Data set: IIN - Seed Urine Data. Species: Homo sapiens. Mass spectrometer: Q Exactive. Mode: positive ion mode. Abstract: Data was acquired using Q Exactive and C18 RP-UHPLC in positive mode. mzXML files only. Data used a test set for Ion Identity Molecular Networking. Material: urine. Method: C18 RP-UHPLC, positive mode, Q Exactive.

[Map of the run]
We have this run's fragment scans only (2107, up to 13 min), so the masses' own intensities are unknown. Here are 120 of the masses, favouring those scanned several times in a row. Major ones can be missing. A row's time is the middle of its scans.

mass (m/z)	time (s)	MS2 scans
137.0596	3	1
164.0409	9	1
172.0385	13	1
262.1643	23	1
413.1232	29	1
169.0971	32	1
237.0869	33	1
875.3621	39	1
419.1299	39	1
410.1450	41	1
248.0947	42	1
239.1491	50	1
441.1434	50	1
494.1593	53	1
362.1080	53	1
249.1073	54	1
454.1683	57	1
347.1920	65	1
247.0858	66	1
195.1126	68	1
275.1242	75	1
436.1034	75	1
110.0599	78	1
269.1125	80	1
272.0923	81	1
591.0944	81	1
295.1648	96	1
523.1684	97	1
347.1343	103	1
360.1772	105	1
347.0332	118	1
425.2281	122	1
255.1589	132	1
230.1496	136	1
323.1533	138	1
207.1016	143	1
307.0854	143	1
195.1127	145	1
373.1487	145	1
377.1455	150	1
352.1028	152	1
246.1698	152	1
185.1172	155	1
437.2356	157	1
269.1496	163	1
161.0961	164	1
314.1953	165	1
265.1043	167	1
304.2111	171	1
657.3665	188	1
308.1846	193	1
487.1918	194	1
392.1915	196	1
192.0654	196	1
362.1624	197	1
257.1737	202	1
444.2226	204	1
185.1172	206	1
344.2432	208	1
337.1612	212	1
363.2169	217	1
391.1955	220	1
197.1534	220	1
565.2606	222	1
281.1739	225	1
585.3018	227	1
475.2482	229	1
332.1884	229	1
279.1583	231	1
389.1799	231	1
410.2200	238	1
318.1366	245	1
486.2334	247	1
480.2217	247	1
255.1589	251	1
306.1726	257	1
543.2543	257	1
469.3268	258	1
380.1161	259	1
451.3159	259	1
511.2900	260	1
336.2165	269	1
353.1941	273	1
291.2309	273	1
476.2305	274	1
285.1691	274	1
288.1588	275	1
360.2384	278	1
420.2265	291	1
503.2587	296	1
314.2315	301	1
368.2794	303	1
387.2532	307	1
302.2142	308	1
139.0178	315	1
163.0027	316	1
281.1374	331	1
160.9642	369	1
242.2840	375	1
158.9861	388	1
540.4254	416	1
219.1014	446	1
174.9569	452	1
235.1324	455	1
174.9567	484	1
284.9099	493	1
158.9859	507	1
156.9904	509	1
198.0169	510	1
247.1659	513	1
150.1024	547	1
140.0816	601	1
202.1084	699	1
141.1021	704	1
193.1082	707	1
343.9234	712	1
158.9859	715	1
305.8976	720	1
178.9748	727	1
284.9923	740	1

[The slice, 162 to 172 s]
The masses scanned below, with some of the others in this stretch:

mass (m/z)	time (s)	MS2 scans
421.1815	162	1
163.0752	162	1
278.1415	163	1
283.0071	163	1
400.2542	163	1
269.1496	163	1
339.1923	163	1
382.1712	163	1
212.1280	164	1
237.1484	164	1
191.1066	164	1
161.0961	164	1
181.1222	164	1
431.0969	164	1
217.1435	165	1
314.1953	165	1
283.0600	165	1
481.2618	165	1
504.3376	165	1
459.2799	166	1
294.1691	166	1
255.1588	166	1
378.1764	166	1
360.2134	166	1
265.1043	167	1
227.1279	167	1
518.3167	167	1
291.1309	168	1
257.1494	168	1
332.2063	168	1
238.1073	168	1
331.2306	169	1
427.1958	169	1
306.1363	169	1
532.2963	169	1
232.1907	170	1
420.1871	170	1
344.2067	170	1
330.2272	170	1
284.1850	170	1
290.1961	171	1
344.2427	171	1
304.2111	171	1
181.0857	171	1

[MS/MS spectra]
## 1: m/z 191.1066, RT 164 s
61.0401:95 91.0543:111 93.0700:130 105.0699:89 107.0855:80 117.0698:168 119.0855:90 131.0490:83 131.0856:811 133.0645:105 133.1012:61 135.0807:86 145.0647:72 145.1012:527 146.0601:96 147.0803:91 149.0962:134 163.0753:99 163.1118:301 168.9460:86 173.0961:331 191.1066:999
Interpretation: The ion is C12H15O2+.
Peaks:
m/z 91.0543 C7H7+
m/z 93.0700 C7H9+
m/z 105.0699 C8H9+
m/z 107.0855 C8H11+
m/z 117.0698 C9H9+
m/z 119.0855 C9H11+
m/z 131.0490 C9H7O+
m/z 131.0856 C10H11+
m/z 133.0645 C9H9O+
m/z 133.1012 C10H13+
m/z 135.0807 C9H11O+
m/z 145.0647 C10H9O+
m/z 145.1012 C11H13+
m/z 147.0803 C10H11O+
m/z 149.0962 C10H13O+
m/z 163.0753 C10H11O2+
m/z 163.1118 C11H15O+
m/z 173.0961 C12H13O+
m/z 191.1066 C12H15O2+ (precursor)

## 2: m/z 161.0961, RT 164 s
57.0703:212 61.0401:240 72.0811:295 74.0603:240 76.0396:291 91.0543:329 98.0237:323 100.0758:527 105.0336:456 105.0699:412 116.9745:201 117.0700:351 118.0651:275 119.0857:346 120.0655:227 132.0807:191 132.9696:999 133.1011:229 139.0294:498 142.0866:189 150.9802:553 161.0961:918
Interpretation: Ion formula probably C11H13O+. Much of the strong signal is not assigned to this ion.

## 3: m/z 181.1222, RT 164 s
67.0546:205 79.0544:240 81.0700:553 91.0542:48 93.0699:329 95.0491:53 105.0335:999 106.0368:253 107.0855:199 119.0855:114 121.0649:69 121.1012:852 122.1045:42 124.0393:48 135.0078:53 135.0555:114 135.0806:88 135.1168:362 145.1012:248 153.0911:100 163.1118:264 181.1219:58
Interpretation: The ion is C11H17O2+.
Peaks:
m/z 67.0546 C5H7+
m/z 79.0544 C6H7+
m/z 81.0700 C6H9+
m/z 91.0542 C7H7+
m/z 93.0699 C7H9+
m/z 95.0491 C6H7O+
m/z 107.0855 C8H11+
m/z 119.0855 C9H11+
m/z 121.0649 C8H9O+
m/z 121.1012 C9H13+
m/z 135.0806 C9H11O+
m/z 135.1168 C10H15+
m/z 145.1012 C11H13+
m/z 153.0911 C9H13O2+
m/z 163.1118 C11H15O+
m/z 181.1219 C11H17O2+ (precursor)

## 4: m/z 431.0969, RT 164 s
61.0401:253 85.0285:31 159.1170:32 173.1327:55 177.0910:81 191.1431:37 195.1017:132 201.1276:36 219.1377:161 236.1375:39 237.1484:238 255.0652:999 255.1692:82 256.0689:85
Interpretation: C21H19O10+; most likely C21H18O10 as [M+H]+. No structure assigned.
Peaks:
m/z 177.0910 C11H13O2+
m/z 255.0652 C15H11O4+

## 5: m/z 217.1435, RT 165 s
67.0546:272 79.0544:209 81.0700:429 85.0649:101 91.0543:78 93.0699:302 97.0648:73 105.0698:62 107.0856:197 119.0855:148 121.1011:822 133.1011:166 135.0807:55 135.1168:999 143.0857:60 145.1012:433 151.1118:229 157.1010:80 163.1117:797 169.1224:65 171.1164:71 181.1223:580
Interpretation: C11H21O4+; most likely C11H20O4 as [M+H]+. No structure assigned.
Peaks:
m/z 67.0546 C5H7+
m/z 79.0544 C6H7+
m/z 81.0700 C6H9+
m/z 85.0649 C5H9O+
m/z 91.0543 C7H7+
m/z 93.0699 C7H9+
m/z 97.0648 C6H9O+
m/z 105.0698 C8H9+
m/z 107.0856 C8H11+
m/z 119.0855 C9H11+
m/z 121.1011 C9H13+
m/z 133.1011 C10H13+
m/z 135.0807 C9H11O+
m/z 135.1168 C10H15+
m/z 145.1012 C11H13+
m/z 151.1118 C10H15O+
m/z 163.1117 C11H15O+
m/z 169.1224 C10H17O2+
m/z 181.1223 C11H17O2+

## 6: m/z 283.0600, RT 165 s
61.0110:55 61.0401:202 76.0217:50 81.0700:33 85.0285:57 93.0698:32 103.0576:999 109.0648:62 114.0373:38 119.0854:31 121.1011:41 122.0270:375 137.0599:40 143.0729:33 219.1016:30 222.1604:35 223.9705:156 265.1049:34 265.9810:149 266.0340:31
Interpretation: [M+H]+ of C9H18N2O2S3; a weak lead is CSCCCCNC(=S)SCC(N)C(=O)O or something close to it.
Possible structures for C9H18N2O2S3 [M+H]+ (probability):
CSCCCCNC(=S)SCC(N)C(=O)O (0.44)
something else (0.56)
Peaks:
m/z 61.0110 C2H5S+
m/z 76.0217 C2H6NS+
m/z 85.0285 C4H5O2+
m/z 103.0576 C5H11S+
m/z 109.0648 C7H9O+
m/z 121.1011 C9H13+
m/z 122.0270 C3H8NO2S+
m/z 137.0599 C8H9O2+

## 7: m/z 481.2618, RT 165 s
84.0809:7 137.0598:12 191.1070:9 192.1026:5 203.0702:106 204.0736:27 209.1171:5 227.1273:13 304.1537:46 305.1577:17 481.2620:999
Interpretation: Ion formula probably C25H38NO8+. What was isolated is the M+1 isotope of that ion.

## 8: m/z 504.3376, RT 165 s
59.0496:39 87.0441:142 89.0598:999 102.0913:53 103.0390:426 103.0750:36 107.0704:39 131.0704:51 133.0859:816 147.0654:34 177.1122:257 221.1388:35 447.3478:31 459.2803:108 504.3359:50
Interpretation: C22H50NO11+; most likely C22H46O11 as [M+NH4]+. No structure assigned.
Peaks:
m/z 87.0441 C4H7O2+
m/z 89.0598 C4H9O2+
m/z 103.0390 C4H7O3+
m/z 131.0704 C6H11O3+
m/z 133.0859 C6H13O3+
m/z 177.1122 C8H17O4+
m/z 459.2803 C20H43O11+
m/z 504.3359 C22H50NO11+ (precursor)

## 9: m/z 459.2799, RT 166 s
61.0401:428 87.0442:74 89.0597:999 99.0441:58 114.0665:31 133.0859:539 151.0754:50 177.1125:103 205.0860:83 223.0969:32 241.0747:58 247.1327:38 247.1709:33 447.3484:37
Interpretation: [M+H]+ of C20H42O11, probably decaethylene glycol, OCCOCCOCCOCCOCCOCCOCCOCCOCCOCCO.
Possible structures for C20H42O11 [M+H]+ (probability):
decaethylene glycol, OCCOCCOCCOCCOCCOCCOCCOCCOCCOCCO (0.87)
something else (0.13)
Peaks:
m/z 87.0442 C4H7O2+
m/z 89.0597 C4H9O2+ (*CCOCCO)
m/z 99.0441 C5H7O2+
m/z 133.0859 C6H13O3+ (*CCOCCOCCO)
m/z 151.0754 C9H11O2+
m/z 177.1125 C8H17O4+ (*CCOCCOCCOCCO)
m/z 205.0860 C12H13O3+

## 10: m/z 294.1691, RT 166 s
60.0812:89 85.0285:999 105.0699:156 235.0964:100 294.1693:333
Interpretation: The ion is C16H24NO4+. Class: Fatty Acyls.
Peaks:
m/z 60.0812 C3H10N+
m/z 85.0285 C4H5O2+
m/z 105.0699 C8H9+
m/z 235.0964 C13H15O4+
m/z 294.1693 C16H24NO4+ (precursor)

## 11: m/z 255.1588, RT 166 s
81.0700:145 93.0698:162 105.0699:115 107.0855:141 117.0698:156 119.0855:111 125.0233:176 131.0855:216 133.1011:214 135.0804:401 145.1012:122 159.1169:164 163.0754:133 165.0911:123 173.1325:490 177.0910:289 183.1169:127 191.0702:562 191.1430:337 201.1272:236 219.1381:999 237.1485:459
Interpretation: C14H23O4+; most likely C14H22O4 as [M+H]+. No structure assigned.
Peaks:
m/z 81.0700 C6H9+
m/z 93.0698 C7H9+
m/z 105.0699 C8H9+
m/z 107.0855 C8H11+
m/z 117.0698 C9H9+
m/z 119.0855 C9H11+
m/z 125.0233 C6H5O3+
m/z 131.0855 C10H11+
m/z 133.1011 C10H13+
m/z 135.0804 C9H11O+
m/z 145.1012 C11H13+
m/z 159.1169 C12H15+
m/z 165.0911 C10H13O2+
m/z 173.1325 C13H17+
m/z 177.0910 C11H13O2+
m/z 183.1169 C14H15+
m/z 191.1430 C13H19O+
m/z 201.1272 C14H17O+
m/z 219.1381 C14H19O2+
m/z 237.1485 C14H21O3+

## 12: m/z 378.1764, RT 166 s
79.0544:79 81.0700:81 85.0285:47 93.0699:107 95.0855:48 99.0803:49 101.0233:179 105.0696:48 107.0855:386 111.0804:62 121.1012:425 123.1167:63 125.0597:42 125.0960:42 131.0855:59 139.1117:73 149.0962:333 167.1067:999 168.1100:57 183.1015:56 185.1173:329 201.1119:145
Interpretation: C16H28NO9+; most likely C16H24O9 as [M+NH4]+. No structure assigned.
Peaks:
m/z 79.0544 C6H7+
m/z 81.0700 C6H9+
m/z 85.0285 C4H5O2+
m/z 93.0699 C7H9+
m/z 95.0855 C7H11+
m/z 99.0803 C6H11O+
m/z 101.0233 C4H5O3+
m/z 105.0696 C8H9+
m/z 107.0855 C8H11+
m/z 111.0804 C7H11O+
m/z 121.1012 C9H13+
m/z 123.1167 C9H15+
m/z 125.0597 C7H9O2+
m/z 125.0960 C8H13O+
m/z 131.0855 C10H11+
m/z 139.1117 C9H15O+
m/z 149.0962 C10H13O+
m/z 167.1067 C10H15O2+
m/z 183.1015 C10H15O3+
m/z 185.1173 C10H17O3+
m/z 201.1119 C10H17O4+

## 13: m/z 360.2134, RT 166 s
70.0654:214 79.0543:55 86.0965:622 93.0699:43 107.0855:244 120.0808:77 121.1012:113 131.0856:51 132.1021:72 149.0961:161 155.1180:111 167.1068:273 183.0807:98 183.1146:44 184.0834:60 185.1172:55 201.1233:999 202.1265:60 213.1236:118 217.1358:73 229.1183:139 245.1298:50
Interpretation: [M+H]+ of C16H29N3O6; a weak lead is Asp-Ile-Ile, CCC(C)C(NC(=O)C(NC(=O)C(N)CC(=O)O)C(C)CC)C(=O)O or something close to it.
Peaks:
m/z 70.0654 C4H8N+
m/z 79.0543 C6H7+
m/z 86.0965 C5H12N+
m/z 93.0699 C7H9+
m/z 107.0855 C8H11+
m/z 120.0808 C8H10N+
m/z 121.1012 C9H13+
m/z 131.0856 C10H11+
m/z 132.1021 C6H14NO2+
m/z 149.0961 C10H13O+
m/z 155.1180 C8H15N2O+
m/z 167.1068 C10H15O2+
m/z 183.0807 C13H11O+
m/z 185.1172 C10H17O3+
m/z 201.1233 C9H17N2O3+
m/z 213.1236 C10H17N2O3+
m/z 229.1183 C10H17N2O4+

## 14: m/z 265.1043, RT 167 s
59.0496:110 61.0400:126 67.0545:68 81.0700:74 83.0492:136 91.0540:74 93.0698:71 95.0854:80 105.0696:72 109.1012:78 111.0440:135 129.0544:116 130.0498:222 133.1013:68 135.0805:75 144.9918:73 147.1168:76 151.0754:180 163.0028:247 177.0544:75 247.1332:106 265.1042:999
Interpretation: Ion formula probably C12H18NaO5+. This ion alone may not settle the call.
Peaks:
m/z 59.0496 C3H7O+
m/z 67.0545 C5H7+
m/z 81.0700 C6H9+
m/z 83.0492 C5H7O+
m/z 91.0540 C7H7+
m/z 93.0698 C7H9+
m/z 95.0854 C7H11+
m/z 105.0696 C8H9+
m/z 109.1012 C8H13+
m/z 111.0440 C6H7O2+
m/z 129.0544 C6H9O3+
m/z 133.1013 C10H13+
m/z 135.0805 C9H11O+
m/z 147.1168 C11H15+
m/z 151.0754 C9H11O2+
m/z 177.0544 C10H9O3+
m/z 265.1042 C12H18NaO5+ (precursor)

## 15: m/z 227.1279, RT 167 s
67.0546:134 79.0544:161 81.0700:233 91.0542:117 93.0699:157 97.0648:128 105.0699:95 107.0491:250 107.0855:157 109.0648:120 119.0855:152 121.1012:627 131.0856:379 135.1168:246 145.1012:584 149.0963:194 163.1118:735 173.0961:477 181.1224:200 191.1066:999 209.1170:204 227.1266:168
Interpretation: The ion is C12H19O4+.
Peaks:
m/z 67.0546 C5H7+
m/z 79.0544 C6H7+
m/z 81.0700 C6H9+
m/z 91.0542 C7H7+
m/z 93.0699 C7H9+
m/z 97.0648 C6H9O+
m/z 105.0699 C8H9+
m/z 107.0491 C7H7O+
m/z 107.0855 C8H11+
m/z 109.0648 C7H9O+
m/z 119.0855 C9H11+
m/z 121.1012 C9H13+
m/z 131.0856 C10H11+
m/z 135.1168 C10H15+
m/z 145.1012 C11H13+
m/z 149.0963 C10H13O+
m/z 163.1118 C11H15O+
m/z 173.0961 C12H13O+
m/z 181.1224 C11H17O2+
m/z 191.1066 C12H15O2+
m/z 209.1170 C12H17O3+
m/z 227.1266 C12H19O4+ (precursor)

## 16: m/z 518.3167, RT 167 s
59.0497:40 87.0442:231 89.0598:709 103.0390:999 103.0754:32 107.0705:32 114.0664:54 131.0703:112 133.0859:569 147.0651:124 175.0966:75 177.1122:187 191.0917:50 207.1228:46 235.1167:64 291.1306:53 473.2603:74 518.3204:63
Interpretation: C22H48NO12+; most likely C22H44O12 as [M+NH4]+. No structure assigned. Class: Carboxylic acids and derivatives.
Possible structures for C22H44O12 [M+NH4]+ (probability):
CCOC(=O)COCCOCCOCCOCCOCCOCCOCCOCCOCCO (in silico) (0.20)
COC(=O)CCOCCOCCOCCOCCOCCOCCOCCOCCOCCO (0.03)
something else (0.77)
Peaks:
m/z 59.0497 C3H7O+
m/z 87.0442 C4H7O2+
m/z 89.0598 C4H9O2+
m/z 103.0390 C4H7O3+
m/z 131.0703 C6H11O3+
m/z 133.0859 C6H13O3+
m/z 147.0651 C6H11O4+
m/z 175.0966 C8H15O4+
m/z 177.1122 C8H17O4+
m/z 191.0917 C8H15O5+
m/z 207.1228 C9H19O5+
m/z 235.1167 C10H19O6+
m/z 473.2603 C20H41O12+
m/z 518.3204 C22H48NO12+ (precursor)

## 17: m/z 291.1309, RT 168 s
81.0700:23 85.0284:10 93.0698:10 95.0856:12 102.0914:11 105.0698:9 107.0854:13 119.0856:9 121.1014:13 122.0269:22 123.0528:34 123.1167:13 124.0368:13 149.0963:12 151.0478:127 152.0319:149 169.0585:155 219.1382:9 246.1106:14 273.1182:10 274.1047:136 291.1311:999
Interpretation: C13H20N2NaO4+; most likely C13H20N2O4 as [M+Na]+. No structure assigned.
Peaks:
m/z 81.0700 C6H9+
m/z 85.0284 C4H5O2+
m/z 93.0698 C7H9+
m/z 95.0856 C7H11+
m/z 102.0914 C5H12NO+
m/z 105.0698 C8H9+
m/z 107.0854 C8H11+
m/z 119.0856 C9H11+
m/z 121.1014 C9H13+
m/z 123.0528 C4H8N2NaO+
m/z 123.1167 C9H15+
m/z 124.0368 C4H7NNaO2+
m/z 149.0963 C10H13O+
m/z 151.0478 C5H8N2NaO2+
m/z 152.0319 C5H7NNaO3+
m/z 169.0585 C5H10N2NaO3+
m/z 246.1106 C12H17NNaO3+
m/z 274.1047 C13H17NNaO4+
m/z 291.1311 C13H20N2NaO4+ (precursor)

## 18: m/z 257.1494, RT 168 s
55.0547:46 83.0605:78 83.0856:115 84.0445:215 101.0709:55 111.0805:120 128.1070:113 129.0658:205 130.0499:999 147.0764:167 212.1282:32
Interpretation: C12H21N2O4+; most likely C12H20N2O4 as [M+H]+. No structure assigned.
Possible structures for C12H20N2O4 [M+H]+ (probability):
N(2)-[(2E)-3-methylhex-2-enoyl]-glutamine, CCCC(C)=CC(=O)NC(CCC(N)=O)C(=O)O (0.17)
5-amino-2-(hept-2-enoylamino)-5-oxopentanoic acid, CCCCC=CC(=O)NC(CCC(N)=O)C(=O)O (in silico) (0.06)
something else (0.77)
Peaks:
m/z 55.0547 C4H7+
m/z 83.0605 C4H7N2+
m/z 83.0856 C6H11+
m/z 84.0445 C4H6NO+
m/z 101.0709 C4H9N2O+
m/z 111.0805 C7H11O+
m/z 128.1070 C7H14NO+
m/z 129.0658 C5H9N2O2+
m/z 130.0499 C5H8NO3+
m/z 147.0764 C5H11N2O3+

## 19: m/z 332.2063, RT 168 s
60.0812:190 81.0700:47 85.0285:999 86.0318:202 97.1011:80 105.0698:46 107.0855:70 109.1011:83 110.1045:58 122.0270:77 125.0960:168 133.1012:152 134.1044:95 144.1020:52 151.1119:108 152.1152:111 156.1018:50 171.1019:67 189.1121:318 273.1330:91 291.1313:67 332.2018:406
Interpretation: Fragments are those of a acylcarnitine. Mass fits CAR 9:1;O2, C16H29NO6, as [M+H]+. Only the carbons, unsaturation and extra oxygens of the chain are known.
Peaks:
m/z 60.0812 C3H10N+
m/z 81.0700 C6H9+
m/z 85.0285 C4H5O2+
m/z 97.1011 C7H13+
m/z 105.0698 C8H9+
m/z 107.0855 C8H11+
m/z 109.1011 C8H13+
m/z 125.0960 C8H13O+
m/z 133.1012 C10H13+
m/z 144.1020 C7H14NO2+
m/z 151.1119 C10H15O+
m/z 156.1018 C8H14NO2+
m/z 171.1019 C9H15O3+
m/z 189.1121 C9H17O4+
m/z 273.1330 C13H21O6+

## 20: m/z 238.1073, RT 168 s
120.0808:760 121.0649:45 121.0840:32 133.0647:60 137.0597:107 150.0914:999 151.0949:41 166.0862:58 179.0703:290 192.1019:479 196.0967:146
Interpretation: C12H15NO4, [M+H]+: N-Acetyl-O-methyltyrosine or an isomer (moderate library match). c1(CC(NC(C)=O)C(=O)O)ccc(OC)cc1.
Peaks:
m/z 121.0649 C8H9O+
m/z 133.0647 C9H9O+
m/z 137.0597 C8H9O2+
m/z 150.0914 C9H12NO+
m/z 179.0703 C10H11O3+
m/z 192.1019 C11H14NO2+
m/z 196.0967 C10H14NO3+

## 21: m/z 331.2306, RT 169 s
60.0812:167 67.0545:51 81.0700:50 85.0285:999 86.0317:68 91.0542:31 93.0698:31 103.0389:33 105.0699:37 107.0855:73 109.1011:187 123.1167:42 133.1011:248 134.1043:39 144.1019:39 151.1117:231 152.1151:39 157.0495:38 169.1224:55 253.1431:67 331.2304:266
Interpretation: Probably CAR 10:1;O, C17H31NO5, as [M+H]+. What was isolated is the M+1 isotope of that ion.

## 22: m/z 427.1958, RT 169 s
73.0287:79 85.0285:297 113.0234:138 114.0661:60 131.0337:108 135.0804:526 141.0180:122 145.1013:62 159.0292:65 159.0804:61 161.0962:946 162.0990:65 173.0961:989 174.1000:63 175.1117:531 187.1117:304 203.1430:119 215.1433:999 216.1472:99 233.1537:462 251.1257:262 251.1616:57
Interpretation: Ion formula probably C21H31O9+.
Peaks:
m/z 73.0287 C3H5O2+
m/z 85.0285 C4H5O2+
m/z 113.0234 C5H5O3+
m/z 131.0337 C5H7O4+
m/z 135.0804 C9H11O+
m/z 141.0180 C6H5O4+
m/z 145.1013 C11H13+
m/z 159.0292 C6H7O5+
m/z 159.0804 C11H11O+
m/z 161.0962 C11H13O+
m/z 173.0961 C12H13O+
m/z 175.1117 C12H15O+
m/z 187.1117 C13H15O+
m/z 203.1430 C14H19O+
m/z 215.1433 C15H19O+
m/z 233.1537 C15H21O2+

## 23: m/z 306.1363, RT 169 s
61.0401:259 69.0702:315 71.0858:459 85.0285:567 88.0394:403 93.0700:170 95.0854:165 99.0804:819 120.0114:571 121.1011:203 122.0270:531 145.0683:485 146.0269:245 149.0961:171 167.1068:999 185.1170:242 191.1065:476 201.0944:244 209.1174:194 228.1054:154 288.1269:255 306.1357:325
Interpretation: C13H24NO5S+; most likely C13H23NO5S as [M+H]+. No structure assigned. This scan alone may not settle the call.
Peaks:
m/z 69.0702 C5H9+
m/z 71.0858 C5H11+
m/z 85.0285 C4H5O2+
m/z 88.0394 C3H6NO2+
m/z 93.0700 C7H9+
m/z 95.0854 C7H11+
m/z 99.0804 C6H11O+
m/z 120.0114 C3H6NO2S+
m/z 121.1011 C9H13+
m/z 122.0270 C3H8NO2S+
m/z 145.0683 C7H13OS+
m/z 146.0269 C5H8NO2S+
m/z 149.0961 C10H13O+
m/z 167.1068 C10H15O2+
m/z 185.1170 C10H17O3+
m/z 191.1065 C12H15O2+
m/z 201.0944 C10H17O2S+
m/z 209.1174 C12H17O3+
m/z 228.1054 C11H18NO2S+
m/z 288.1269 C13H22NO4S+
m/z 306.1357 C13H24NO5S+ (precursor)

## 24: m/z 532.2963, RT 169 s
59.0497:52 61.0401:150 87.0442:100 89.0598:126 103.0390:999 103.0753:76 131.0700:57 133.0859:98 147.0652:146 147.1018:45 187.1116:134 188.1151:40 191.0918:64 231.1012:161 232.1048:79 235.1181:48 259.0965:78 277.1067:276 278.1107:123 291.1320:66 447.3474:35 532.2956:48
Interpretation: Ion formula probably C22H46NO13+.
Possible structures for C22H42O13 [M+NH4]+ (probability):
COC(=O)COCCOCCOCCOCCOCCOCCOCCOCCOCC(=O)OC (0.15)
CCOC(=O)COCCOCCOCCOCCOCCOCCOCCOCCOCC(=O)O (in silico) (0.06)
something else (0.79)
Peaks:
m/z 59.0497 C3H7O+
m/z 87.0442 C4H7O2+
m/z 89.0598 C4H9O2+
m/z 103.0390 C4H7O3+
m/z 103.0753 C5H11O2+
m/z 131.0700 C6H11O3+
m/z 133.0859 C6H13O3+
m/z 147.0652 C6H11O4+
m/z 147.1018 C7H15O3+
m/z 187.1116 C13H15O+
m/z 191.0918 C8H15O5+
m/z 231.1012 C14H15O3+
m/z 235.1181 C10H19O6+
m/z 259.0965 C15H15O4+
m/z 277.1067 C15H17O5+
m/z 532.2956 C22H46NO13+ (precursor)

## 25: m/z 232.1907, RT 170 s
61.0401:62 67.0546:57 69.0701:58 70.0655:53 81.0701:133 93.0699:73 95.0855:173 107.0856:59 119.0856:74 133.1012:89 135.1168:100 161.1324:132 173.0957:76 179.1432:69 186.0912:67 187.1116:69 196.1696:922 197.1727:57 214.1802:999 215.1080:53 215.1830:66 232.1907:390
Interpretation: C12H26NO3+; most likely C12H25NO3 as [M+H]+. No structure assigned.
Peaks:
m/z 67.0546 C5H7+
m/z 69.0701 C5H9+
m/z 70.0655 C4H8N+
m/z 81.0701 C6H9+
m/z 93.0699 C7H9+
m/z 95.0855 C7H11+
m/z 107.0856 C8H11+
m/z 119.0856 C9H11+
m/z 133.1012 C10H13+
m/z 135.1168 C10H15+
m/z 161.1324 C12H17+
m/z 179.1432 C12H19O+
m/z 196.1696 C12H22NO+
m/z 214.1802 C12H24NO2+
m/z 232.1907 C12H26NO3+ (precursor)

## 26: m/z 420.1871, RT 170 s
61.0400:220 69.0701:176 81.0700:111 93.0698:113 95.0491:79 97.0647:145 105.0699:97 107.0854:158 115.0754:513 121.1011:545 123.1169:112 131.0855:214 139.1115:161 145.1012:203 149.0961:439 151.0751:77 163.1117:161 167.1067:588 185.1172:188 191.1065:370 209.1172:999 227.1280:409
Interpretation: C18H30NO10+; most likely C18H26O10 as [M+NH4]+. No structure assigned. This scan alone may not settle the call.
Peaks:
m/z 69.0701 C5H9+
m/z 81.0700 C6H9+
m/z 93.0698 C7H9+
m/z 95.0491 C6H7O+
m/z 97.0647 C6H9O+
m/z 105.0699 C8H9+
m/z 107.0854 C8H11+
m/z 115.0754 C6H11O2+
m/z 121.1011 C9H13+
m/z 123.1169 C9H15+
m/z 131.0855 C10H11+
m/z 139.1115 C9H15O+
m/z 145.1012 C11H13+
m/z 149.0961 C10H13O+
m/z 151.0751 C9H11O2+
m/z 163.1117 C11H15O+
m/z 167.1067 C10H15O2+
m/z 185.1172 C10H17O3+
m/z 191.1065 C12H15O2+
m/z 209.1172 C12H17O3+
m/z 227.1280 C12H19O4+

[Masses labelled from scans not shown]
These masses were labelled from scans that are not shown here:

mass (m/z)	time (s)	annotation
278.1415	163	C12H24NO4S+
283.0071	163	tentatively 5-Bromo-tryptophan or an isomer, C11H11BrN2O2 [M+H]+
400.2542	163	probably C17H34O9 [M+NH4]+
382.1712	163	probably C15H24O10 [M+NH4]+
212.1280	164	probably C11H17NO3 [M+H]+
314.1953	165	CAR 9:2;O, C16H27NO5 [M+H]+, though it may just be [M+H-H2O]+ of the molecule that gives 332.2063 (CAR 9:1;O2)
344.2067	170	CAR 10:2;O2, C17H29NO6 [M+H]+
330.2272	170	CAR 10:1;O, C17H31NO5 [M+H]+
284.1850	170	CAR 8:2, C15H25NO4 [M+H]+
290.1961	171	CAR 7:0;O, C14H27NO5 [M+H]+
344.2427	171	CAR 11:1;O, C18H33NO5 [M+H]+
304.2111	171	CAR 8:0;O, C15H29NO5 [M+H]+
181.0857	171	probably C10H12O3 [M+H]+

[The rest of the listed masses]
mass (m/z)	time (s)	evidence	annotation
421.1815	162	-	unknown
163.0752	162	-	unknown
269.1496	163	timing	probably [M+H]+ of the molecule that gives 291.1309 (C13H20N2O4)
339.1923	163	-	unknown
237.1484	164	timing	probably [M+H-H2O]+ of the molecule that gives 255.1588 (C14H22O4)
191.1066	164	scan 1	C12H15O2+
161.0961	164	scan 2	tentatively C11H13O+ (the spectrum may be mixed)
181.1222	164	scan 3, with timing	probably [M+H-2H2O]+ of the molecule that gives 217.1435 (C11H20O4)
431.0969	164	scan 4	probably C21H18O10 [M+H]+
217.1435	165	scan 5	probably C11H20O4 [M+H]+
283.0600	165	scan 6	tentatively CSCCCCNC(=S)SCC(N)C(=O)O or an isomer, C9H18N2O2S3 [M+H]+
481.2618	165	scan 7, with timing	probably [M+Na]+ of the molecule that gives 459.2799 (likely decaethylene glycol), usually a lab contaminant
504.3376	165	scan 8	probably C22H46O11 [M+NH4]+
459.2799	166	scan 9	likely decaethylene glycol, C20H42O11 [M+H]+, usually a lab contaminant
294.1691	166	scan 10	C16H24NO4+
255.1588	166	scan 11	probably C14H22O4 [M+H]+
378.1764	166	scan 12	probably C16H24O9 [M+NH4]+
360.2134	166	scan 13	tentatively Asp-Ile-Ile or an isomer, C16H29N3O6 [M+H]+
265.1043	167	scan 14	tentatively C12H18NaO5+
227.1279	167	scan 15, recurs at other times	C12H19O4+ (perhaps background, or a peak's tail)
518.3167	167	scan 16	probably C22H44O12 [M+NH4]+
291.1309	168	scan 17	probably C13H20N2O4 [M+Na]+
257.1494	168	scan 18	probably C12H20N2O4 [M+H]+
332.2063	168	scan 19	CAR 9:1;O2, C16H29NO6 [M+H]+
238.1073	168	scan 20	tentatively N-Acetyl-O-methyltyrosine or an isomer, C12H15NO4 [M+H]+
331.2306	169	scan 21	perhaps an isotope peak of C17H32NO5+
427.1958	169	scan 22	tentatively C21H31O9+
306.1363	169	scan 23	probably C13H23NO5S [M+H]+
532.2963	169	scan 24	tentatively C22H46NO13+
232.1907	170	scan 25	probably C12H25NO3 [M+H]+
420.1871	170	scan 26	probably C18H26O10 [M+NH4]+

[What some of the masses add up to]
- At 165 s, 2 masses probably come from one molecule, C11H20O4: 217.1435 [M+H]+ and 181.1222 [M+H-2H2O]+.
- At 166 s, 2 masses probably come from one molecule, likely decaethylene glycol (C20H42O11), usually a lab contaminant: 459.2799 [M+H]+ and 481.2618 [M+Na]+.
- At 166 s, 2 masses probably come from one molecule, C14H22O4: 255.1588 [M+H]+ and 237.1484 [M+H-H2O]+.
- At 168 s, 2 masses probably come from one molecule, C13H20N2O4: 291.1309 [M+Na]+ and 269.1496 [M+H]+.